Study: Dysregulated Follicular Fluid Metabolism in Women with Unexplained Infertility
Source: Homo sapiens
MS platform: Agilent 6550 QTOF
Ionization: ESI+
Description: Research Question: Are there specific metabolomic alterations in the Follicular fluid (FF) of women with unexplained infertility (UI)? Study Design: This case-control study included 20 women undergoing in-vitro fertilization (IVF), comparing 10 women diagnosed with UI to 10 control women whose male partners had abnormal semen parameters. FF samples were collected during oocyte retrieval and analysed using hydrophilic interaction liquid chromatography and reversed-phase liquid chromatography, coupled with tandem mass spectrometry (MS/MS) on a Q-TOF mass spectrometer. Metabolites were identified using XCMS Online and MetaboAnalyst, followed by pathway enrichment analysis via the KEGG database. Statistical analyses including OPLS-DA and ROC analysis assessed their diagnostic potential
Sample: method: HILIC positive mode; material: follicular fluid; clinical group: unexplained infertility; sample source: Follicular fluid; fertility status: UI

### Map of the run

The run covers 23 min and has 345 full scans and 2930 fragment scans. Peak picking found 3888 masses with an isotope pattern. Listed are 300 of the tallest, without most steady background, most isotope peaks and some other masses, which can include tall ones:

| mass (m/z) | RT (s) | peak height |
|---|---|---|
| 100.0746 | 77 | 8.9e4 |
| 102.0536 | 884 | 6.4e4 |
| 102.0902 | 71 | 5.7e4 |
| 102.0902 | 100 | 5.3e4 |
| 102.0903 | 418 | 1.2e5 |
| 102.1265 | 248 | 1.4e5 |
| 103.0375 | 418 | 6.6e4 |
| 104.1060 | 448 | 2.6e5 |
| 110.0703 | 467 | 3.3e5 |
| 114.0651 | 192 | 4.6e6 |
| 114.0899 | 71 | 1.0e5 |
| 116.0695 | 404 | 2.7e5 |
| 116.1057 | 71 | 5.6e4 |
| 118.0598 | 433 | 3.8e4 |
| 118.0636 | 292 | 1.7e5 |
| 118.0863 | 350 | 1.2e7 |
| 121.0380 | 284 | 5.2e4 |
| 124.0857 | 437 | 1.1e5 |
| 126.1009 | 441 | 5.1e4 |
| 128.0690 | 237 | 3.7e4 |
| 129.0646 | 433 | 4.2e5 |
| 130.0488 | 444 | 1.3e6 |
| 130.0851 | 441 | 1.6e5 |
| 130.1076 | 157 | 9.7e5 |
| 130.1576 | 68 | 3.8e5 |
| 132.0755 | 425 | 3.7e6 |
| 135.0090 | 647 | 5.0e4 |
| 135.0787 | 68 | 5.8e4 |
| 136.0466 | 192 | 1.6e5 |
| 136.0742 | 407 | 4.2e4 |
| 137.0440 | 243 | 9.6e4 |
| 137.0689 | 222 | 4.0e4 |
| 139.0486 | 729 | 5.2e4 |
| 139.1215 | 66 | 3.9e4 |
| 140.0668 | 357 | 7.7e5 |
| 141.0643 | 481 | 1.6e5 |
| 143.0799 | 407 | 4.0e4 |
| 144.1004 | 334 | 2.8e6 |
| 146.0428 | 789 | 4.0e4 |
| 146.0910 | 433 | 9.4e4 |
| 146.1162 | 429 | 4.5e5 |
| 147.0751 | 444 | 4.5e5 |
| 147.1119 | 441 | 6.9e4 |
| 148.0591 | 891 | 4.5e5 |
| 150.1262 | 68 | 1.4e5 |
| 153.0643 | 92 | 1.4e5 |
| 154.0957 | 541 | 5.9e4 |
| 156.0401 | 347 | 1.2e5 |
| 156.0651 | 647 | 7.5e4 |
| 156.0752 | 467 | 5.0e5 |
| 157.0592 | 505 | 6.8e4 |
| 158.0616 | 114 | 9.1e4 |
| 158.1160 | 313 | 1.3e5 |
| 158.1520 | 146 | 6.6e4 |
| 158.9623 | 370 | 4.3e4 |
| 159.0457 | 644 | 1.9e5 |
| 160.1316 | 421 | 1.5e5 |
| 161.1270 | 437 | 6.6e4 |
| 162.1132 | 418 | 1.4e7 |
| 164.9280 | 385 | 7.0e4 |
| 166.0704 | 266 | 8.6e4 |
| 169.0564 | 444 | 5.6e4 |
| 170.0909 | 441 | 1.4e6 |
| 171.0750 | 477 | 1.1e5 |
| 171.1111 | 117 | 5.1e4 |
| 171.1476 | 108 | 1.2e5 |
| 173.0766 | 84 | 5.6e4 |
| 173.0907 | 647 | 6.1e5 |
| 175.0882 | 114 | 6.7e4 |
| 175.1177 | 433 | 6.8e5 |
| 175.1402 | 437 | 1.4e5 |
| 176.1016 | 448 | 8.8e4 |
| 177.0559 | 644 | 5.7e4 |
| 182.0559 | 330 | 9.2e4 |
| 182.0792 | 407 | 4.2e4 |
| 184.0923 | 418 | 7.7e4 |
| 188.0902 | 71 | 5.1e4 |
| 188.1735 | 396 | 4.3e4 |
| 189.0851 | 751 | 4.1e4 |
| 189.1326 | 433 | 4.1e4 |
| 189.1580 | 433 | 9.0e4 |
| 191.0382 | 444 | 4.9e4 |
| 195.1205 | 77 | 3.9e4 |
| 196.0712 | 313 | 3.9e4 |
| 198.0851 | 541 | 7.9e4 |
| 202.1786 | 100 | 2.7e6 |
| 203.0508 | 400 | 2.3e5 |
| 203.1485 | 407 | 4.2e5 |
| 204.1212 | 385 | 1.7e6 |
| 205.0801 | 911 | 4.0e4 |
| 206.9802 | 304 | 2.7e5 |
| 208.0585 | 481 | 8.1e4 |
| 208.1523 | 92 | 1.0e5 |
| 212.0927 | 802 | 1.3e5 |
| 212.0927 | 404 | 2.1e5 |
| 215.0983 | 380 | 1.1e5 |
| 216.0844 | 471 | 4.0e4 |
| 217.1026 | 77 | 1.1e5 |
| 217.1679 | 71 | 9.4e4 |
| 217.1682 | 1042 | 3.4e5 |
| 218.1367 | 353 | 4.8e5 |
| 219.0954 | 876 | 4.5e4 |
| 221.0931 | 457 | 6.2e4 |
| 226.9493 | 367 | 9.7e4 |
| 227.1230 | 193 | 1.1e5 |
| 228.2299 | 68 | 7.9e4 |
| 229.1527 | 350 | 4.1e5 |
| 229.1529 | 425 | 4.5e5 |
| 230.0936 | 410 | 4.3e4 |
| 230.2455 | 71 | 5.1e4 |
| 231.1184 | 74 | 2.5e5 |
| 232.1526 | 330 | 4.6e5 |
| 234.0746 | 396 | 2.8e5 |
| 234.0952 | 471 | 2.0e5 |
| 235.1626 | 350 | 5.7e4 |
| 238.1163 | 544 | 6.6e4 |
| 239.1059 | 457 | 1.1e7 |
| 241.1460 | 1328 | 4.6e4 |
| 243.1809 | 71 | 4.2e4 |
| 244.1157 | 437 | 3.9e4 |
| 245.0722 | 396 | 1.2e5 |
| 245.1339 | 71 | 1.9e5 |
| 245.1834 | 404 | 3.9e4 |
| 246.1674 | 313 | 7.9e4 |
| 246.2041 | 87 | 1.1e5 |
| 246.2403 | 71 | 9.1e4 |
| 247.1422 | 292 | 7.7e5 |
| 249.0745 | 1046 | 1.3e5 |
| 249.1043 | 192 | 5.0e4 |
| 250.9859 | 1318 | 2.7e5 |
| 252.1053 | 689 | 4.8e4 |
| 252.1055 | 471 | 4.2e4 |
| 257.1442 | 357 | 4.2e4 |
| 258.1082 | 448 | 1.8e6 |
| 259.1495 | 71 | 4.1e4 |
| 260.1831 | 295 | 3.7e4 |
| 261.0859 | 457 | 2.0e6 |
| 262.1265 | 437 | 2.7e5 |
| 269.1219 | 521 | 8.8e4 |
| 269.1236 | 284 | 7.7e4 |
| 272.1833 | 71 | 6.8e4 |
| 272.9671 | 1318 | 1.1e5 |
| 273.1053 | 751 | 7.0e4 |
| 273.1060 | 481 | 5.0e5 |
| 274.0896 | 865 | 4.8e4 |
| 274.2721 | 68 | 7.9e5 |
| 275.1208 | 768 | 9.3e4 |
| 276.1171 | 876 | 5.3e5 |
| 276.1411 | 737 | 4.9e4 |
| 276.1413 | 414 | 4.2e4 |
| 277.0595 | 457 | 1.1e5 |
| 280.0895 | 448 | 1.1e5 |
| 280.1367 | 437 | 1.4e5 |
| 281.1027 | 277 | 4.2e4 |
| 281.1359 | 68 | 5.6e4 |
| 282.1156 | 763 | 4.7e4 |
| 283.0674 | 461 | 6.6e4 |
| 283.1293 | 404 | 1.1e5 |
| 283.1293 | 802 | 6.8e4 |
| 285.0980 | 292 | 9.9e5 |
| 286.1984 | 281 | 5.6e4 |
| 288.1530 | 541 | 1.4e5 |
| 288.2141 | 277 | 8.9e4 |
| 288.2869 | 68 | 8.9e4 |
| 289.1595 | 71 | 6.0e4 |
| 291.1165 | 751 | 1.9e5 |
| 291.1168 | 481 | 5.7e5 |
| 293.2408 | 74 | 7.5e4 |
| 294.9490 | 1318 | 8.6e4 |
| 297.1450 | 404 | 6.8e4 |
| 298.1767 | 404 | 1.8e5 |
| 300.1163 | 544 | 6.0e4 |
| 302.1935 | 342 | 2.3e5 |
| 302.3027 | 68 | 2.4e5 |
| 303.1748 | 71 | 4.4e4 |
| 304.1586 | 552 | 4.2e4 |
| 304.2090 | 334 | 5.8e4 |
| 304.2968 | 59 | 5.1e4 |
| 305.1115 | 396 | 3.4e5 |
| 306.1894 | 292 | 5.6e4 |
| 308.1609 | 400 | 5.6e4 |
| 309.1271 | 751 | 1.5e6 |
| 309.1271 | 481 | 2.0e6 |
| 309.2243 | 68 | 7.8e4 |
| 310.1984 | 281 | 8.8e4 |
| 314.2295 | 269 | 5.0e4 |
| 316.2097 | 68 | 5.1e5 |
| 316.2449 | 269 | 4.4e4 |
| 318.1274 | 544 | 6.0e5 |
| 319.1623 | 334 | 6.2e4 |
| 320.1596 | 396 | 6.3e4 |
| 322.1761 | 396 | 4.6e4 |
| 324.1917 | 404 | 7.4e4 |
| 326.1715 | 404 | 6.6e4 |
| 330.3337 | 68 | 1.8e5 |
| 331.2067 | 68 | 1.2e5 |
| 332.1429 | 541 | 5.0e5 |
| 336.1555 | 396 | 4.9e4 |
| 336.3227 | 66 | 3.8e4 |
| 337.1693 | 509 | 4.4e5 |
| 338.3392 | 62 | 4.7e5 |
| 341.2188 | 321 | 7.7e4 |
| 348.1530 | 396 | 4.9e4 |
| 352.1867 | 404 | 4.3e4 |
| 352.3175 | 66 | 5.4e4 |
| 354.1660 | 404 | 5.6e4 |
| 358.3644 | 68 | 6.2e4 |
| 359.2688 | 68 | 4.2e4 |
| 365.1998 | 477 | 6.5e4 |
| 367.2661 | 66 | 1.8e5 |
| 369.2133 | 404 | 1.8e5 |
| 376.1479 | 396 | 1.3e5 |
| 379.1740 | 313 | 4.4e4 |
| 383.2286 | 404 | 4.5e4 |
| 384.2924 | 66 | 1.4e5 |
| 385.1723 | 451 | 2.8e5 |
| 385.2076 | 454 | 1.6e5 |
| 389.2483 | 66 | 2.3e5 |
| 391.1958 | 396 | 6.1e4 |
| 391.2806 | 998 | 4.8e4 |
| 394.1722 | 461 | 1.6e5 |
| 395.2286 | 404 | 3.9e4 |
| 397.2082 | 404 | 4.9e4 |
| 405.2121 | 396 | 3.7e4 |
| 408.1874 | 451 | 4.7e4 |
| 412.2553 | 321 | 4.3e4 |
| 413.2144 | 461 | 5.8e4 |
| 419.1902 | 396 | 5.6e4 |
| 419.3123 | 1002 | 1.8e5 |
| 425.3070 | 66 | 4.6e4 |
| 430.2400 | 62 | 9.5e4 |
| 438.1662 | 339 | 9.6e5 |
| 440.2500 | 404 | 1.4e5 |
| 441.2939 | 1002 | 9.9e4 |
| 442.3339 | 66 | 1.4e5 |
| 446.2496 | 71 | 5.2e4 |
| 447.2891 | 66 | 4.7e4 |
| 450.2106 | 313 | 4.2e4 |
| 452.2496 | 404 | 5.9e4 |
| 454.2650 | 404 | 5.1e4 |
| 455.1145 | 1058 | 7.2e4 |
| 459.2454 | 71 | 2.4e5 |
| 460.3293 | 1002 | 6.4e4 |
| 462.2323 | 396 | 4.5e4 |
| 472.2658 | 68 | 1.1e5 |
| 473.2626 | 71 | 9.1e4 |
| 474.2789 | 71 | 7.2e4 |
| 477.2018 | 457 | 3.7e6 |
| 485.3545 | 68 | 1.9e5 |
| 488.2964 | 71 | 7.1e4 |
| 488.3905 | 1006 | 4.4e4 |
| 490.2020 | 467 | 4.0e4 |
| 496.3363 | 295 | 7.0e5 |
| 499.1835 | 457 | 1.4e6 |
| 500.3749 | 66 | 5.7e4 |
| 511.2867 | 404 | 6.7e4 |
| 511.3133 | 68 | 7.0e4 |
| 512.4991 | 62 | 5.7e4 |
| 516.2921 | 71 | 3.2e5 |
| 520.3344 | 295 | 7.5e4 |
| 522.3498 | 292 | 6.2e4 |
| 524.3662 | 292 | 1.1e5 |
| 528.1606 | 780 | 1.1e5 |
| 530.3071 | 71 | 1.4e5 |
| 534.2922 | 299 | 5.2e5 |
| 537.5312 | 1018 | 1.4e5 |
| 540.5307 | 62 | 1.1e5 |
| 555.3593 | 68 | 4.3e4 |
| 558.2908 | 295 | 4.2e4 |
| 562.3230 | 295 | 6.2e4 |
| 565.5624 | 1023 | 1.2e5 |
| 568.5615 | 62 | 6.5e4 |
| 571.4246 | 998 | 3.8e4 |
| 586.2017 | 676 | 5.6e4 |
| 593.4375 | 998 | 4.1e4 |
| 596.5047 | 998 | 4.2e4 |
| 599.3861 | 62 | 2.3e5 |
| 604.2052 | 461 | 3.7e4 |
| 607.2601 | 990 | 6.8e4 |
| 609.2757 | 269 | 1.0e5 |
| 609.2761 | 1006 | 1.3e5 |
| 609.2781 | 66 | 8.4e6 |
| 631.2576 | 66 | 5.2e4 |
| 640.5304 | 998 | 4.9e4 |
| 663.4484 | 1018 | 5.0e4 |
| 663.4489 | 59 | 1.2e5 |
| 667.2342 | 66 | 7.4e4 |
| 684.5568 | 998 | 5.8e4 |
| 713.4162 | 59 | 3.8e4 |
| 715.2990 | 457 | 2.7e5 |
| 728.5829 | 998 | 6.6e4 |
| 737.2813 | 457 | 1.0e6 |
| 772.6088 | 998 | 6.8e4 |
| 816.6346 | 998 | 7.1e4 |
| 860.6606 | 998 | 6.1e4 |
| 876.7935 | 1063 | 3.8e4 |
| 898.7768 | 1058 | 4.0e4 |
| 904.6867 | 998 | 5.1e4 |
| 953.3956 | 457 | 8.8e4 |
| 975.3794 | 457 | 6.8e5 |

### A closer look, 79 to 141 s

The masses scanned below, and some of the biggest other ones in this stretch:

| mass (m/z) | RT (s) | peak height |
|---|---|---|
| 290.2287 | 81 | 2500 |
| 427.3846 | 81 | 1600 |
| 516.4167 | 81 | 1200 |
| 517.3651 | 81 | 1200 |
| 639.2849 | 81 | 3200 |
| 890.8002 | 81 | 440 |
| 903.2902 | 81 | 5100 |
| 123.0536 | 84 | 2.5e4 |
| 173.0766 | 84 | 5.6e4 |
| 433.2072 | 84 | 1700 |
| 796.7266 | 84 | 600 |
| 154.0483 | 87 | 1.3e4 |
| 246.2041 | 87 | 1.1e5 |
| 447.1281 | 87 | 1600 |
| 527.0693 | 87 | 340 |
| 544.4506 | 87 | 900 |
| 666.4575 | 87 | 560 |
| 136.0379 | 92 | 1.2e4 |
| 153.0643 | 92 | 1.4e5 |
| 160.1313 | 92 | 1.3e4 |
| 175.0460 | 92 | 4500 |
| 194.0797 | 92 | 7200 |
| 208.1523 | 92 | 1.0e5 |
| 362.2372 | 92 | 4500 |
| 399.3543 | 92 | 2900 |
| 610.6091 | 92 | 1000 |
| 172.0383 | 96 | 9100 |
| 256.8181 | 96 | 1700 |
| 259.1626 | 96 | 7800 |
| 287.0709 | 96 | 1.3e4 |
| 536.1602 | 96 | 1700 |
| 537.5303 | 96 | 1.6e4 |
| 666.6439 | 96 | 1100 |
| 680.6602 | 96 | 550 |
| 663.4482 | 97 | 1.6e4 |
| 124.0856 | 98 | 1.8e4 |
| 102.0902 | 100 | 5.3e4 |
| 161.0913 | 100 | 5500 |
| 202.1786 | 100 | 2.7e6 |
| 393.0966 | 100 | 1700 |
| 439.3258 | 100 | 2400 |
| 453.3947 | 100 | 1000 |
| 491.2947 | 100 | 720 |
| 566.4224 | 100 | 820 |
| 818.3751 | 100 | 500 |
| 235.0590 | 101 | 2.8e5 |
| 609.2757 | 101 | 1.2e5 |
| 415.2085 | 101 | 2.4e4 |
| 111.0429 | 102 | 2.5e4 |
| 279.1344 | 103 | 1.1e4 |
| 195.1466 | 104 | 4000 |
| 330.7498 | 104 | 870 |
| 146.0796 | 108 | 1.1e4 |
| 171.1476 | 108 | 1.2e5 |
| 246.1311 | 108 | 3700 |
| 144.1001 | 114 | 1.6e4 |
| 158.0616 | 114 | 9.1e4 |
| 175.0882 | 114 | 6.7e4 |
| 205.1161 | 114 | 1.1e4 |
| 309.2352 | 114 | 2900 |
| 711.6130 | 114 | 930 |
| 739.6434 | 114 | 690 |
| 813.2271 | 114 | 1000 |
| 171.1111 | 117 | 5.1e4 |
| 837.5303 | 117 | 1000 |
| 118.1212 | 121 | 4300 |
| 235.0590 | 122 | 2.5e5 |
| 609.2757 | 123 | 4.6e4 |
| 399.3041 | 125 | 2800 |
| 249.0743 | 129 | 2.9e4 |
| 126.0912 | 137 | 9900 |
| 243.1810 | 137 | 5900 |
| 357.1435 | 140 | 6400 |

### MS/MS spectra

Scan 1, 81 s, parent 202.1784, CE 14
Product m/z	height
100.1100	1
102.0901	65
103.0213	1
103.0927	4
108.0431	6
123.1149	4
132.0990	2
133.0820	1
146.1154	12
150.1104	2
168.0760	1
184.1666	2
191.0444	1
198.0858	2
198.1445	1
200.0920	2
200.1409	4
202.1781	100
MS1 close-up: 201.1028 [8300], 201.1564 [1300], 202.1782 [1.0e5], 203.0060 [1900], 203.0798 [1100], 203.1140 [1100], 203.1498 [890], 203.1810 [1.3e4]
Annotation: Tentatively 4-Hydroxy-1-(2-hydroxyethyl)-2,2,6,6-tetramethylpiperidine, CC1(C)CC(O)CC(C)(C)N1CCO (C11H23NO2, [M+H]+). A better scan would help confirm this. (p = 0.64).
Structure candidates for C11H23NO2 [M+H]+, most likely first: 4-Hydroxy-1-(2-hydroxyethyl)-2,2,6,6-tetramethylpiperidine, CC1(C)CC(O)CC(C)(C)N1CCO, p=64%; other, p=36%
Peaks: 102.0901: C5H12NO+; 123.1149: C9H15+; 146.1154: C7H16NO2+ (C4H8 lost); 202.1781: C11H24NO2+ (precursor)

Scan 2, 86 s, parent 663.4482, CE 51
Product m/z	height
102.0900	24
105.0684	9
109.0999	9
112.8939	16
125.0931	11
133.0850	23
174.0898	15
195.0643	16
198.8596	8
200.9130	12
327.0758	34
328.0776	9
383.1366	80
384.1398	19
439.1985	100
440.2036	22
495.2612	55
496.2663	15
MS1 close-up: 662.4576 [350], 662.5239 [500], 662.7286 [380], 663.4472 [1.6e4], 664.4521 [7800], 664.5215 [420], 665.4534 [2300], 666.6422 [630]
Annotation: [M+H]+ of C42H63O4P; a weak lead is Tris(2,4-di-tert-butylphenyl)phosphate, CC(C)(C)c1ccc(OP(=O)(Oc2ccc(C(C)(C)C)cc2C(C)(C)C)Oc2ccc(C(C)(C)C)cc2C(C)(C)C)c(C(C)(C)C)c1 or something close to it. (p = 0.68).
Structure candidates for C42H63O4P [M+H]+, most likely first: Tris(2,4-di-tert-butylphenyl)phosphate, CC(C)(C)c1ccc(OP(=O)(Oc2ccc(C(C)(C)C)cc2C(C)(C)C)Oc2ccc(C(C)(C)C)cc2C(C)(C)C)c(C(C)(C)C)c1, p=38%; other, p=62%
Peaks: 105.0684: C8H9+; 109.0999: C8H13+; 383.1366: C22H24O4P+; 439.1985: C26H32O4P+; 495.2612: C30H40O4P+

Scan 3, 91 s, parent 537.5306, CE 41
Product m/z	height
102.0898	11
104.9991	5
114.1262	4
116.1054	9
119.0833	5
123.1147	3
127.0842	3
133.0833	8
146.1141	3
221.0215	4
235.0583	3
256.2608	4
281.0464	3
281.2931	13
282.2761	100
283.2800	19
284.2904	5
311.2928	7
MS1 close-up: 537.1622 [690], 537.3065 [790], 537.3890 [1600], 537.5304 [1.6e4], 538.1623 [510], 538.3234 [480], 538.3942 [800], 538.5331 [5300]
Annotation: Ion formula probably C34H69N2O2+. (p = 0.51).
Structure candidates for C34H68N2O2 [M+H]+, most likely first: N-[2-(hexadecanoylamino)ethyl]hexadecanamide, CCCCCCCCCCCCCCCC(=O)NCCNC(=O)CCCCCCCCCCCCCCC, p=27%; N-[1-(hexadecanoylamino)ethyl]hexadecanamide, CCCCCCCCCCCCCCCC(=O)NC(C)NC(=O)CCCCCCCCCCCCCCC, p=15%; other, p=58%
Peaks: 102.0898: C5H12NO+; 116.1054: C6H14NO+; 256.2608: C16H34NO+; 281.2931: C18H37N2+; 282.2761: C18H36NO+; 311.2928: C20H39O2+

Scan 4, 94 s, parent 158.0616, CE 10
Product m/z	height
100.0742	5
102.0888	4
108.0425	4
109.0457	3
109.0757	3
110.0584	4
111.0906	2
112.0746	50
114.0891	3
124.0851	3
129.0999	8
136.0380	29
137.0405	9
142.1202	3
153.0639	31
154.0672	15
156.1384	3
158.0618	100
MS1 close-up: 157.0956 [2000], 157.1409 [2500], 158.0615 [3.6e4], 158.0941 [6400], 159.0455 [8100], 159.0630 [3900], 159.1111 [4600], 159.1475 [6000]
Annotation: Ion formula probably C7H10NO3+. What was isolated is the M+2 isotope of that ion.

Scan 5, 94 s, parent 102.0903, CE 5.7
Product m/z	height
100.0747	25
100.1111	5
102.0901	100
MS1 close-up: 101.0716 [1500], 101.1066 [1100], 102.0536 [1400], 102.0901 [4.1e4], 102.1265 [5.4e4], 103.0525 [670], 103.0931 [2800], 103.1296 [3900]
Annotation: This mass peaks at the same time as that of scan 1, whose fragments include this mass, so it may be a piece broken off in the ion source. Going by this scan only: Ion formula probably C5H12NO+. The spectrum may be mixed.

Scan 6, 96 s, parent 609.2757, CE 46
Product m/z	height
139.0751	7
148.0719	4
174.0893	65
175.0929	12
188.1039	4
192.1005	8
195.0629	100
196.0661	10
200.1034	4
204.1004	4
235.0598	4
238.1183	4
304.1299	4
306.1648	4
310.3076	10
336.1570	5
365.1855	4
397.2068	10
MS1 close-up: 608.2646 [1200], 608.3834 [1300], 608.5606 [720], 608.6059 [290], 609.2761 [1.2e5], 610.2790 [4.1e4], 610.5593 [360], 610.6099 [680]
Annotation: Level 3: C33H40N2O9 | [M+H]+ | Reserpine or isomer | C12CC3c4[nH]c5cc(OC)ccc5c4CCN3CC1CC(OC(=O)c1cc(OC)c(OC)c(OC)c1)C(OC)C2C(=O)OC. Belongs to Alkaloids and derivatives > Yohimbine alkaloids.
Peaks: 174.0893: C11H12NO+; 192.1005: C11H14NO2+; 195.0629: C10H11O4+; 204.1004: C12H14NO2+; 304.1299: C20H18NO2+; 336.1570: C21H22NO3+; 365.1855: C27H25O+

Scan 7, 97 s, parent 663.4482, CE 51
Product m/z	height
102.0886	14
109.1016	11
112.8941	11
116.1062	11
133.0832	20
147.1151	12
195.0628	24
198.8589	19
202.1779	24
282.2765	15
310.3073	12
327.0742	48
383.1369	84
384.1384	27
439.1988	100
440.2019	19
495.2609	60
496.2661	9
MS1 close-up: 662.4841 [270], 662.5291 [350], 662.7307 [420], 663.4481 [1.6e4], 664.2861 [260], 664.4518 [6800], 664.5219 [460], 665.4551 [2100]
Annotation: Composition C42H64O4P+; not identified further. (p = 0.98).
Peaks: 147.1151: C11H15+; 327.0742: C18H16O4P+; 383.1369: C22H24O4P+; 439.1988: C26H32O4P+; 495.2609: C30H40O4P+

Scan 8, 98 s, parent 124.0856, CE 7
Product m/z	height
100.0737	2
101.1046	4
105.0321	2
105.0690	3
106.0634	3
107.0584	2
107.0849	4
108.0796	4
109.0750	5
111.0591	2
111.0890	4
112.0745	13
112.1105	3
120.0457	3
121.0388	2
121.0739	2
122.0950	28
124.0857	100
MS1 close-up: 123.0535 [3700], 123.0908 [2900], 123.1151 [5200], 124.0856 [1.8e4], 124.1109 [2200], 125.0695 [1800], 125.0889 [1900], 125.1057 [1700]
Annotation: Composition C6H10N3+; not identified further. Possibly formed in the source.

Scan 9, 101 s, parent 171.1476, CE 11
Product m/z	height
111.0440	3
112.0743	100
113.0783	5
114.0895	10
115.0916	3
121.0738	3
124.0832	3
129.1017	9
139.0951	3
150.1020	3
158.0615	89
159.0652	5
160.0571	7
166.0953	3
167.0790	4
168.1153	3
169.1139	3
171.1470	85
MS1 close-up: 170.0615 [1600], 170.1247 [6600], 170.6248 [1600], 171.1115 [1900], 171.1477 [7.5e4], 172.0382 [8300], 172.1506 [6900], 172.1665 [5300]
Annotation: Mass differences fit C3H9N to 112.0743. Low-mass fragments fit 129.1017 C6H13N2O+. No confident formula. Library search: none.

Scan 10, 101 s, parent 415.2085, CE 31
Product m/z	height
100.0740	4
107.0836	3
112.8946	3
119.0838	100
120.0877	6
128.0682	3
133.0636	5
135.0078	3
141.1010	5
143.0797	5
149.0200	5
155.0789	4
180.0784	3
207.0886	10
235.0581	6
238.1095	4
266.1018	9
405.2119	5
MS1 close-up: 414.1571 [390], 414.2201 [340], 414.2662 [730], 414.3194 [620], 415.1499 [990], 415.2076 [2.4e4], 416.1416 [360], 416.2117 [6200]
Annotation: Composition C24H31O6+; not identified further. (p = 0.92).
Peaks: 119.0838: C9H11+; 133.0636: C9H9O+; 235.0581: C12H11O5+

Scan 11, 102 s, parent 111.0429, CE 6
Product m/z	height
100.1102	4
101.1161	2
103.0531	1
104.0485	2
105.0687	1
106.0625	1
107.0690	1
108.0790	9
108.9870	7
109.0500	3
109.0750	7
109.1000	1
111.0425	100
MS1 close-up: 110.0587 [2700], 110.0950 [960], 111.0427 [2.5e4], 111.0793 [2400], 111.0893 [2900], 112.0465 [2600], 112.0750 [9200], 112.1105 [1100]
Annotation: No confident formula. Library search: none.

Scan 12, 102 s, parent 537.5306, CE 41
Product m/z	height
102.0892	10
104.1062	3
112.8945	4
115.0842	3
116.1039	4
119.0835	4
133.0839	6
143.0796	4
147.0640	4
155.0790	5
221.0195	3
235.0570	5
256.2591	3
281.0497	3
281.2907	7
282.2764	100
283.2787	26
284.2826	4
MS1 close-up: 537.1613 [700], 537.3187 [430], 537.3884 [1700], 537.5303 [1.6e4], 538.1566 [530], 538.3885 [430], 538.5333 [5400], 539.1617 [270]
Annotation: Composition C34H69N2O2+; not identified further. A better scan would help confirm this. (p = 0.98).
Peaks: 282.2764: C18H36NO+

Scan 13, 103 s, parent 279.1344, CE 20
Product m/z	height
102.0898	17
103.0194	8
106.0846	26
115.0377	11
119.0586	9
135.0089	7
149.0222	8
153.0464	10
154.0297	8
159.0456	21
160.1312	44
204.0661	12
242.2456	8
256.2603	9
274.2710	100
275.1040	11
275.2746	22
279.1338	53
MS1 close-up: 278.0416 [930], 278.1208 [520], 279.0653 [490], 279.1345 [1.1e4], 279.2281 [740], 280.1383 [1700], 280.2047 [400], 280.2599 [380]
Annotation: Low-mass fragments fit 119.0586 C7H7N2+, 115.0377 C5H7O3+, 106.0846 C4H12NO2+. No confident formula. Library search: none.

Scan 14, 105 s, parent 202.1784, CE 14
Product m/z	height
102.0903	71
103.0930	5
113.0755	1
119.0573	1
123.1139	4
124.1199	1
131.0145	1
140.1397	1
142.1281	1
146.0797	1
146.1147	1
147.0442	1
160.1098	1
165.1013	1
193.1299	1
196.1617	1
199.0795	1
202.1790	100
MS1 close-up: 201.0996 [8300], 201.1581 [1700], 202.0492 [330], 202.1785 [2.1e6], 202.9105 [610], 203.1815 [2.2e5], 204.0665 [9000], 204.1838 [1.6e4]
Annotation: Tentatively 4-Hydroxy-1-(2-hydroxyethyl)-2,2,6,6-tetramethylpiperidine, CC1(C)CC(O)CC(C)(C)N1CCO (C11H23NO2, [M+H]+). (p = 0.57). Likely class: Piperidines. A better scan would help confirm this.
Structure candidates for C11H23NO2 [M+H]+, most likely first: 4-Hydroxy-1-(2-hydroxyethyl)-2,2,6,6-tetramethylpiperidine, CC1(C)CC(O)CC(C)(C)N1CCO, p=57%; 1-(2-hydroxyethyl)-2,2,5,6-tetramethylpiperidin-4-ol, CC1C(O)CC(C)(C)N(CCO)C1C, p=4%; 1-hydroxy-2,2,6-trimethyl-6-propylpiperidin-4-ol, CCCC1(C)CC(O)CC(C)(C)N1O, p=3%; other, p=36%
Peaks: 102.0903: C5H12NO+; 202.1790: C11H24NO2+ (precursor)

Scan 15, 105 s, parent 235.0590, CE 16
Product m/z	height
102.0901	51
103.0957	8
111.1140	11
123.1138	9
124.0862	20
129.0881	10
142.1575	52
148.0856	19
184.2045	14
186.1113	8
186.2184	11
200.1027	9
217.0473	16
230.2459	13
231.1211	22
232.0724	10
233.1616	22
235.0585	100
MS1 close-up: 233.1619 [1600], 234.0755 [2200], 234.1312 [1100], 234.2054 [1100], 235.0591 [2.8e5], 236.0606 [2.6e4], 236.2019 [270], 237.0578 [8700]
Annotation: Mass differences fit H2O to 217.0473. No confident formula. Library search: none.

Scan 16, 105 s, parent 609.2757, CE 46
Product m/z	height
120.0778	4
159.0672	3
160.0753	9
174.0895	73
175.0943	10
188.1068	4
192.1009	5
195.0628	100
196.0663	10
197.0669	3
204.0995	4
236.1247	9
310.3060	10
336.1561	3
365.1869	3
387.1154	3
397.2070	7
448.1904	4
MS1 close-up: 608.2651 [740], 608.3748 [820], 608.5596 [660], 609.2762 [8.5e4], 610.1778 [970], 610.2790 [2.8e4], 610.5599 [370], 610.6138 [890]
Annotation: Tentative: Reserpine (C33H40N2O9, [M+H]+), COc1cc(C(=O)OC2CC3CN4CCc5c([nH]c6cc(OC)ccc56)C4CC3C(C(=O)OC)C2OC)cc(OC)c1OC, or a close isomer. Class: Alkaloids and derivatives / Yohimbine alkaloids.
Peaks: 160.0753: C10H10NO+; 174.0895: C11H12NO+; 192.1009: C11H14NO2+; 195.0628: C10H11O4+; 204.0995: C12H14NO2+; 336.1561: C21H22NO3+; 397.2070: C23H29N2O4+

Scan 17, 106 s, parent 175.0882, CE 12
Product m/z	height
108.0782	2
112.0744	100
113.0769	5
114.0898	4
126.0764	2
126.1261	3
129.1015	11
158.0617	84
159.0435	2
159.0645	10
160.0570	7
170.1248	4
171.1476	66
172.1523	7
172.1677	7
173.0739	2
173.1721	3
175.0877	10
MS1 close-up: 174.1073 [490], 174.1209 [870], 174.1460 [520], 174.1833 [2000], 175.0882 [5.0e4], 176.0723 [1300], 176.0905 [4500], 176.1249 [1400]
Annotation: Mass differences fit NH3 to 158.0617. Low-mass fragments fit 129.1015 C6H13N2O+. No confident formula. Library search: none.

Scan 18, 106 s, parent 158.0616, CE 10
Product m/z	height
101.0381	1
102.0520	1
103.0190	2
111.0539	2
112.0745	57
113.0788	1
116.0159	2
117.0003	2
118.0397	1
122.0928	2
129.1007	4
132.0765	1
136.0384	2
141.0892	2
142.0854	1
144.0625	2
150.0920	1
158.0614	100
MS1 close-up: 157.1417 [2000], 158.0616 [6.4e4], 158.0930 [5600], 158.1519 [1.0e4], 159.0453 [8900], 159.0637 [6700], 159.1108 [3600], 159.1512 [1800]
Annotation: Ranked ion formulas (unconfirmed): C7H12NOS+, score 0.11. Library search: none.

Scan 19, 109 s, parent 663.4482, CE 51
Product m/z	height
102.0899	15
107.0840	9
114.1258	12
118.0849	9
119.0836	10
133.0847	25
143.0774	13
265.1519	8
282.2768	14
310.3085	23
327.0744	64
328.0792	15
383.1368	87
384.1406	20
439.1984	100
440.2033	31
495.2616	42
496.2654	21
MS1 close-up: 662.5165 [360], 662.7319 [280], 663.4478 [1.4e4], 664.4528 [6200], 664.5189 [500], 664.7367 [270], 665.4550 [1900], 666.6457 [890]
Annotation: [M+H]+ of C42H63O4P; a weak lead is Tris(2,4-di-tert-butylphenyl)phosphate, CC(C)(C)c1ccc(OP(=O)(Oc2ccc(C(C)(C)C)cc2C(C)(C)C)Oc2ccc(C(C)(C)C)cc2C(C)(C)C)c(C(C)(C)C)c1 or something close to it. (p = 0.69).
Structure candidates for C42H63O4P [M+H]+, most likely first: Tris(2,4-di-tert-butylphenyl)phosphate, CC(C)(C)c1ccc(OP(=O)(Oc2ccc(C(C)(C)C)cc2C(C)(C)C)Oc2ccc(C(C)(C)C)cc2C(C)(C)C)c(C(C)(C)C)c1, p=39%; other, p=61%
Peaks: 107.0840: C8H11+; 119.0836: C9H11+; 327.0744: C18H16O4P+; 383.1368: C22H24O4P+; 439.1984: C26H32O4P+; 495.2616: C30H40O4P+

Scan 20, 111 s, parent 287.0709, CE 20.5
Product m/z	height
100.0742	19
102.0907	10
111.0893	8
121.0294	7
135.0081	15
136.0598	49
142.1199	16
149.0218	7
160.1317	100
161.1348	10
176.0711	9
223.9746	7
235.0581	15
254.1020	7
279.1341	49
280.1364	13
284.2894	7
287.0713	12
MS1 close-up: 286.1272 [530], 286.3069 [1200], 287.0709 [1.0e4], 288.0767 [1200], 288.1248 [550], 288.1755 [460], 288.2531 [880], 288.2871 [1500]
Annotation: Low-mass fragments fit 102.0907 C5H12NO+. No confident formula. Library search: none.

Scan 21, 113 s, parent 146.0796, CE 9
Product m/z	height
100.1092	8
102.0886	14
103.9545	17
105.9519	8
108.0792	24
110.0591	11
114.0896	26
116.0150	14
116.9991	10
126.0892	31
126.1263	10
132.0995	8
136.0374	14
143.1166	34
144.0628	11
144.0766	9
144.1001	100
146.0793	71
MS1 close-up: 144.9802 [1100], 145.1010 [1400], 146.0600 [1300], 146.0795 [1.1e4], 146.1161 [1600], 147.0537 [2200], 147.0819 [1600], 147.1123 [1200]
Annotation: Mass differences fit 2 H2O to 110.0591. Low-mass fragments fit 108.0792 C7H10N+. No confident formula. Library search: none.

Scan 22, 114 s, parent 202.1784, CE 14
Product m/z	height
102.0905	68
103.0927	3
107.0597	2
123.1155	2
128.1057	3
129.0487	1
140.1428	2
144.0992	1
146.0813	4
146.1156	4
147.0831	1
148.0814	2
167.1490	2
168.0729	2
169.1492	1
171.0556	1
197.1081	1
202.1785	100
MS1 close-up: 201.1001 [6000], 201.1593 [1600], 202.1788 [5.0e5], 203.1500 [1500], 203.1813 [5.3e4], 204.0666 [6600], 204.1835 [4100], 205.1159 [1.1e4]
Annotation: Tentatively 4-Hydroxy-1-(2-hydroxyethyl)-2,2,6,6-tetramethylpiperidine, CC1(C)CC(O)CC(C)(C)N1CCO (C11H23NO2, [M+H]+). (p = 0.57). Likely class: Piperidines. A better scan would help confirm this.
Structure candidates for C11H23NO2 [M+H]+, most likely first: 4-Hydroxy-1-(2-hydroxyethyl)-2,2,6,6-tetramethylpiperidine, CC1(C)CC(O)CC(C)(C)N1CCO, p=57%; 1-(2-hydroxyethyl)-2,2,5,6-tetramethylpiperidin-4-ol, CC1C(O)CC(C)(C)N(CCO)C1C, p=4%; 1-hydroxy-2,2,6-trimethyl-6-propylpiperidin-4-ol, CCCC1(C)CC(O)CC(C)(C)N1O, p=3%; other, p=36%
Peaks: 102.0905: C5H12NO+; 128.1057: C7H14NO+ (C4H10O lost); 146.1156: C7H16NO2+ (C4H8 lost); 202.1785: C11H24NO2+ (precursor)

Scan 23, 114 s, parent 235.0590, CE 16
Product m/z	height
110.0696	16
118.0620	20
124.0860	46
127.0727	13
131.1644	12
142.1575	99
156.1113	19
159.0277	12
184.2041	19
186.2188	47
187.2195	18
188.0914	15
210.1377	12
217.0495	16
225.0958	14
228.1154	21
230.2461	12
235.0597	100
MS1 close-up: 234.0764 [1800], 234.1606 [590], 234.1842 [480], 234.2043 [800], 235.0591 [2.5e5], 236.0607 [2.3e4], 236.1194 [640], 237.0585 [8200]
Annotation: Mass differences fit H2O to 217.0495. Low-mass fragments fit 110.0696 C5H8N3+. Commonly read as 110.0696 (histidine immonium), though other structures fit. No confident formula. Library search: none.

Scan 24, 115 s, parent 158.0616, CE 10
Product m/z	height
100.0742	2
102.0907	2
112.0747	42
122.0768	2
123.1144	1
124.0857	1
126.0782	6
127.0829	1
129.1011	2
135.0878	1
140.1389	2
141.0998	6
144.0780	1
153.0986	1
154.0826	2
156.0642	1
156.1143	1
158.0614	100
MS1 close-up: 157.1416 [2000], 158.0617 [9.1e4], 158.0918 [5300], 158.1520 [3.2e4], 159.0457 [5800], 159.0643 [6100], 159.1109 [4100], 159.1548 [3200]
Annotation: Ranked ion formulas (unconfirmed): C7H12NOS+, score 0.11. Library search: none.

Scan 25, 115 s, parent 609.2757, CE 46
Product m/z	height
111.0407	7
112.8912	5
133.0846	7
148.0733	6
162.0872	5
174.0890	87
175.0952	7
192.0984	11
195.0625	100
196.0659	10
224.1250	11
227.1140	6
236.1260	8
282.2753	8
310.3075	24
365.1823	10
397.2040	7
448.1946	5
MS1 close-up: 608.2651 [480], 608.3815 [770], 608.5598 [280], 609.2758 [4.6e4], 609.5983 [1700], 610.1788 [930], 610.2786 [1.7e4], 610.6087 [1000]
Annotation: C33H40N2O9, [M+H]+: Reserpine or an isomer (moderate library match). COC(=O)C1C2CC3c4[nH]c5cc(OC)ccc5c4CCN3CC2CC(OC(=O)c2cc(OC)c(OC)c(OC)c2)C1OC. Belongs to Alkaloids and derivatives / Yohimbine alkaloids.
Peaks: 174.0890: C11H12NO+; 195.0625: C10H11O4+; 224.1250: C12H18NO3+; 236.1260: C13H18NO3+; 365.1823: C22H25N2O3+; 448.1946: C23H30NO8+

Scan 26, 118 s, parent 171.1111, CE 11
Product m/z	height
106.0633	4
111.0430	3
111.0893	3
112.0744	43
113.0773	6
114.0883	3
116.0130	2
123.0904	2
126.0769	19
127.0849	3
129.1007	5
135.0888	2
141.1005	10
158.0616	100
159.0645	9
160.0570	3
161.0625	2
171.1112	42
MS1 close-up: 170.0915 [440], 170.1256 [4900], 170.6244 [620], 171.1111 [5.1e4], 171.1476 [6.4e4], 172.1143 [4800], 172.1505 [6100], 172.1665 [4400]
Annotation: Ion formula probably C8H15N2O2+. This ion alone may not settle the call. The spectrum may be mixed.

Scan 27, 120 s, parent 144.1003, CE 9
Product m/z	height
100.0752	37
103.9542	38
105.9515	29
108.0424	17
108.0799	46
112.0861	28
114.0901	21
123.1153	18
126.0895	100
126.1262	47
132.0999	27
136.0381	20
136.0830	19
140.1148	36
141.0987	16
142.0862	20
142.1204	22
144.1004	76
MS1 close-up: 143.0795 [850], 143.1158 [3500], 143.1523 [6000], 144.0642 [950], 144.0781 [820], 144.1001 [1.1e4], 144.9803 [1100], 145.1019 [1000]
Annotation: Ion formula probably C7H14NO2+.

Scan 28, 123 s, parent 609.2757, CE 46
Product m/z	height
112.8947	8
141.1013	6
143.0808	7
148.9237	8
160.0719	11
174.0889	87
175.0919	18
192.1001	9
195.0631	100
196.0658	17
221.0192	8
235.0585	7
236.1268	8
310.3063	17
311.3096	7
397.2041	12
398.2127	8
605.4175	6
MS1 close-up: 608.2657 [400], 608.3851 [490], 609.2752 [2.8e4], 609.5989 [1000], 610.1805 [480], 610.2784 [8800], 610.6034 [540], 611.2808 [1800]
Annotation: Formula C33H40N2O9, ion [M+H]+. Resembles Reserpine (COC(=O)C1C2CC3c4[nH]c5cc(OC)ccc5c4CCN3CC2CC(OC(=O)c2cc(OC)c(OC)c(OC)c2)C1OC) but not peak for peak; possibly an isomer. Compound class: Yohimbine alkaloids.
Peaks: 174.0889: C11H12NO+; 192.1001: C11H14NO2+; 195.0631: C10H11O4+; 236.1268: C13H18NO3+; 398.2127: C20H32NO7+

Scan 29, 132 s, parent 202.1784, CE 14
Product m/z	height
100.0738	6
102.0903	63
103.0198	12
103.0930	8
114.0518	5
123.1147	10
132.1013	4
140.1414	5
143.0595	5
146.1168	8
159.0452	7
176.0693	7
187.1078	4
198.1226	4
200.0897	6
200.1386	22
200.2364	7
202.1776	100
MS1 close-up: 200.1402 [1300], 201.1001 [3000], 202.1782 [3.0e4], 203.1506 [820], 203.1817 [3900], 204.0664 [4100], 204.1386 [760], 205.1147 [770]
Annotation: Ion formula probably C11H24NO2+.

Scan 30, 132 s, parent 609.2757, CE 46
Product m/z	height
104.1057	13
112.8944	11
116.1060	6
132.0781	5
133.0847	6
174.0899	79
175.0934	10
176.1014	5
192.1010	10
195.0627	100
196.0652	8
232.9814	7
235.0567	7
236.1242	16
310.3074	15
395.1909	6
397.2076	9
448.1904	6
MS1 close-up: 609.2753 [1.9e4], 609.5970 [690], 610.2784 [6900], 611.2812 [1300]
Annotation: Reserpine, COC(=O)C1C2CC3c4[nH]c5cc(OC)ccc5c4CCN3CC2CC(OC(=O)c2cc(OC)c(OC)c(OC)c2)C1OC or a close isomer (C33H40N2O9, [M+H]+). (p = 0.95).
Structure candidates for C33H40N2O9 [M+H]+, most likely first: Reserpine, COC(=O)C1C2CC3c4[nH]c5cc(OC)ccc5c4CCN3CC2CC(OC(=O)c2cc(OC)c(OC)c(OC)c2)C1OC, p=36%; Methoserpidine, COC(=O)C1C2CC3c4[nH]c5ccc(OC)cc5c4CCN3CC2CC(OC(=O)c2cc(OC)c(OC)c(OC)c2)C1OC, p=12%; other, p=52%
Peaks: 104.1057: C5H14NO+; 116.1060: C6H14NO+; 174.0899: C11H12NO+; 192.1010: C11H14NO2+; 195.0627: C10H11O4+; 397.2076: C23H29N2O4+; 448.1904: C23H30NO8+

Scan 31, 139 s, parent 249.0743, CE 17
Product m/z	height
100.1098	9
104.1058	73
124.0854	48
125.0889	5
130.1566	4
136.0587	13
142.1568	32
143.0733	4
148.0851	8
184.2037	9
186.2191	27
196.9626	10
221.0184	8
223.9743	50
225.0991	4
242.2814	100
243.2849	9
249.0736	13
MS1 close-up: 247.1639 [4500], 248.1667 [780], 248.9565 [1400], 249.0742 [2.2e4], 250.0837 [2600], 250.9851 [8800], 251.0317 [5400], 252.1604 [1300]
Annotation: Low-mass fragments fit 124.0854 C6H10N3+, 104.1058 C5H14NO+. Commonly read as 104.1058 (choline), though other structures fit. No confident formula. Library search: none.

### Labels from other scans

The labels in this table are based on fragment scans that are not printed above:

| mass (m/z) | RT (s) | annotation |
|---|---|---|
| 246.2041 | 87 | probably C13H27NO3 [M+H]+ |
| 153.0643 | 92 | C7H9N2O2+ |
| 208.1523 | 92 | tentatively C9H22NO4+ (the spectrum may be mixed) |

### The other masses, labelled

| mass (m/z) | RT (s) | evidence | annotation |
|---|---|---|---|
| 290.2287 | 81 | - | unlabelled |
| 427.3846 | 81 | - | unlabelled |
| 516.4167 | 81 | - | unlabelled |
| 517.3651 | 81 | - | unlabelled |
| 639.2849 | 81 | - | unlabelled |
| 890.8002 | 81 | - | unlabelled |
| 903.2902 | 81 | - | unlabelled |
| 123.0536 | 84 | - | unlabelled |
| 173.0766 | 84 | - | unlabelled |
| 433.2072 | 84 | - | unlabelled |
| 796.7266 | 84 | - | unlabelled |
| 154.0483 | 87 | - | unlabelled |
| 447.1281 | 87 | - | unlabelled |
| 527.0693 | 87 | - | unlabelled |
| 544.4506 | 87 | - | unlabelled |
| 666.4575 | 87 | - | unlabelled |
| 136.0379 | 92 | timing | probably [M+H-NH3]+ of the molecule that gives 153.0643 (C7H8N2O2) |
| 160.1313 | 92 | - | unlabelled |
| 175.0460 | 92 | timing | probably [M+Na]+ of the molecule that gives 153.0643 (C7H8N2O2) |
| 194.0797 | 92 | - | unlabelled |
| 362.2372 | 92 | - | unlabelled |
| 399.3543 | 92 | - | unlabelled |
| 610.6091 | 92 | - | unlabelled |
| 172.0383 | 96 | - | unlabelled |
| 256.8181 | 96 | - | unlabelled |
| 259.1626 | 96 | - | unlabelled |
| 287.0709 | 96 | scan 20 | unlabelled |
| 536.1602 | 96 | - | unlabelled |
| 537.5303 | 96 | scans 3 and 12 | tentatively C34H69N2O2+ |
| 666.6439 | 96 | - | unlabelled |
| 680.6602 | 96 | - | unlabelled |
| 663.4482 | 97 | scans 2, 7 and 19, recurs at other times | tentatively Tris(2,4-di-tert-butylphenyl)phosphate or an isomer, C42H63O4P [M+H]+, usually a lab contaminant (perhaps background, or a peak's tail) |
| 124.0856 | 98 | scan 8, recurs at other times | probably C6H10N3+ (perhaps background, or a peak's tail) |
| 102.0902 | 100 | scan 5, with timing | C5H12NO+, probably an in-source fragment of the molecule that gives 202.1786 (C11H23NO2), usually a lab contaminant |
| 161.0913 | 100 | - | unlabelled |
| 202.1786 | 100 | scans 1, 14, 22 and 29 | tentatively 4-Hydroxy-1-(2-hydroxyethyl)-2,2,6,6-tetramethylpiperidine, C11H23NO2 [M+H]+, usually a lab contaminant |
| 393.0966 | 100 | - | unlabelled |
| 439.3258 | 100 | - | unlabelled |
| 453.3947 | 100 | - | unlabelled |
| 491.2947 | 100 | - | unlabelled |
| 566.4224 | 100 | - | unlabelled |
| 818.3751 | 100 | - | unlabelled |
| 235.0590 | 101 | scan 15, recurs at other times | unlabelled (perhaps background, or a peak's tail) |
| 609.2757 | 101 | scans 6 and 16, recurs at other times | tentatively Reserpine or an isomer, C33H40N2O9 [M+H]+, often an added standard (perhaps background, or a peak's tail) |
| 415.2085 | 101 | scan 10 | C24H31O6+ |
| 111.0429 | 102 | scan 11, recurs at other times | unlabelled (perhaps background, or a peak's tail) |
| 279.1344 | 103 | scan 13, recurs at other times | unlabelled (perhaps background, or a peak's tail) |
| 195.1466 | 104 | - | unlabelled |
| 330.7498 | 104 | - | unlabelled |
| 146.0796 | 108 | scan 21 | unlabelled |
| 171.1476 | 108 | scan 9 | unlabelled |
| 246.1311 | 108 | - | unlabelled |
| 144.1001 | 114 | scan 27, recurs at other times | tentatively C7H14NO2+ (perhaps background, or a peak's tail) |
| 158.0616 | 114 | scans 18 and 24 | unlabelled |
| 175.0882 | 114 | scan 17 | unlabelled |
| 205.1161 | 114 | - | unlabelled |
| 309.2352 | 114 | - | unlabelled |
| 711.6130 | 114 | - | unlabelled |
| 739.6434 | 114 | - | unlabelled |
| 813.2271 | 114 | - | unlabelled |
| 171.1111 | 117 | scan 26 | tentatively C8H15N2O2+ (the spectrum may be mixed) |
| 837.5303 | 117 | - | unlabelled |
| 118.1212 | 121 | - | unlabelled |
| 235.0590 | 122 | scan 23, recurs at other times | unlabelled (perhaps background, or a peak's tail) |
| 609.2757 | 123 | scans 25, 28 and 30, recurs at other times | Reserpine or an isomer, C33H40N2O9 [M+H]+, often an added standard (perhaps background, or a peak's tail) |
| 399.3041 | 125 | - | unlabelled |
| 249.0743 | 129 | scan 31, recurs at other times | unlabelled (perhaps background, or a peak's tail) |
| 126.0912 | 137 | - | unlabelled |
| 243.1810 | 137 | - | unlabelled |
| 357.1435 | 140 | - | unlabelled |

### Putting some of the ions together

- At 92 s, 3 masses probably come from one molecule, C7H8N2O2: 153.0643 [M+H]+, 175.0460 [M+Na]+ and 136.0379 [M+H-NH3]+.
- At 100 s, 2 masses probably come from one molecule, tentatively 4-Hydroxy-1-(2-hydroxyethyl)-2,2,6,6-tetramethylpiperidine (C11H23NO2), usually a lab contaminant: 202.1786 [M+H]+ and 102.0902 fragment.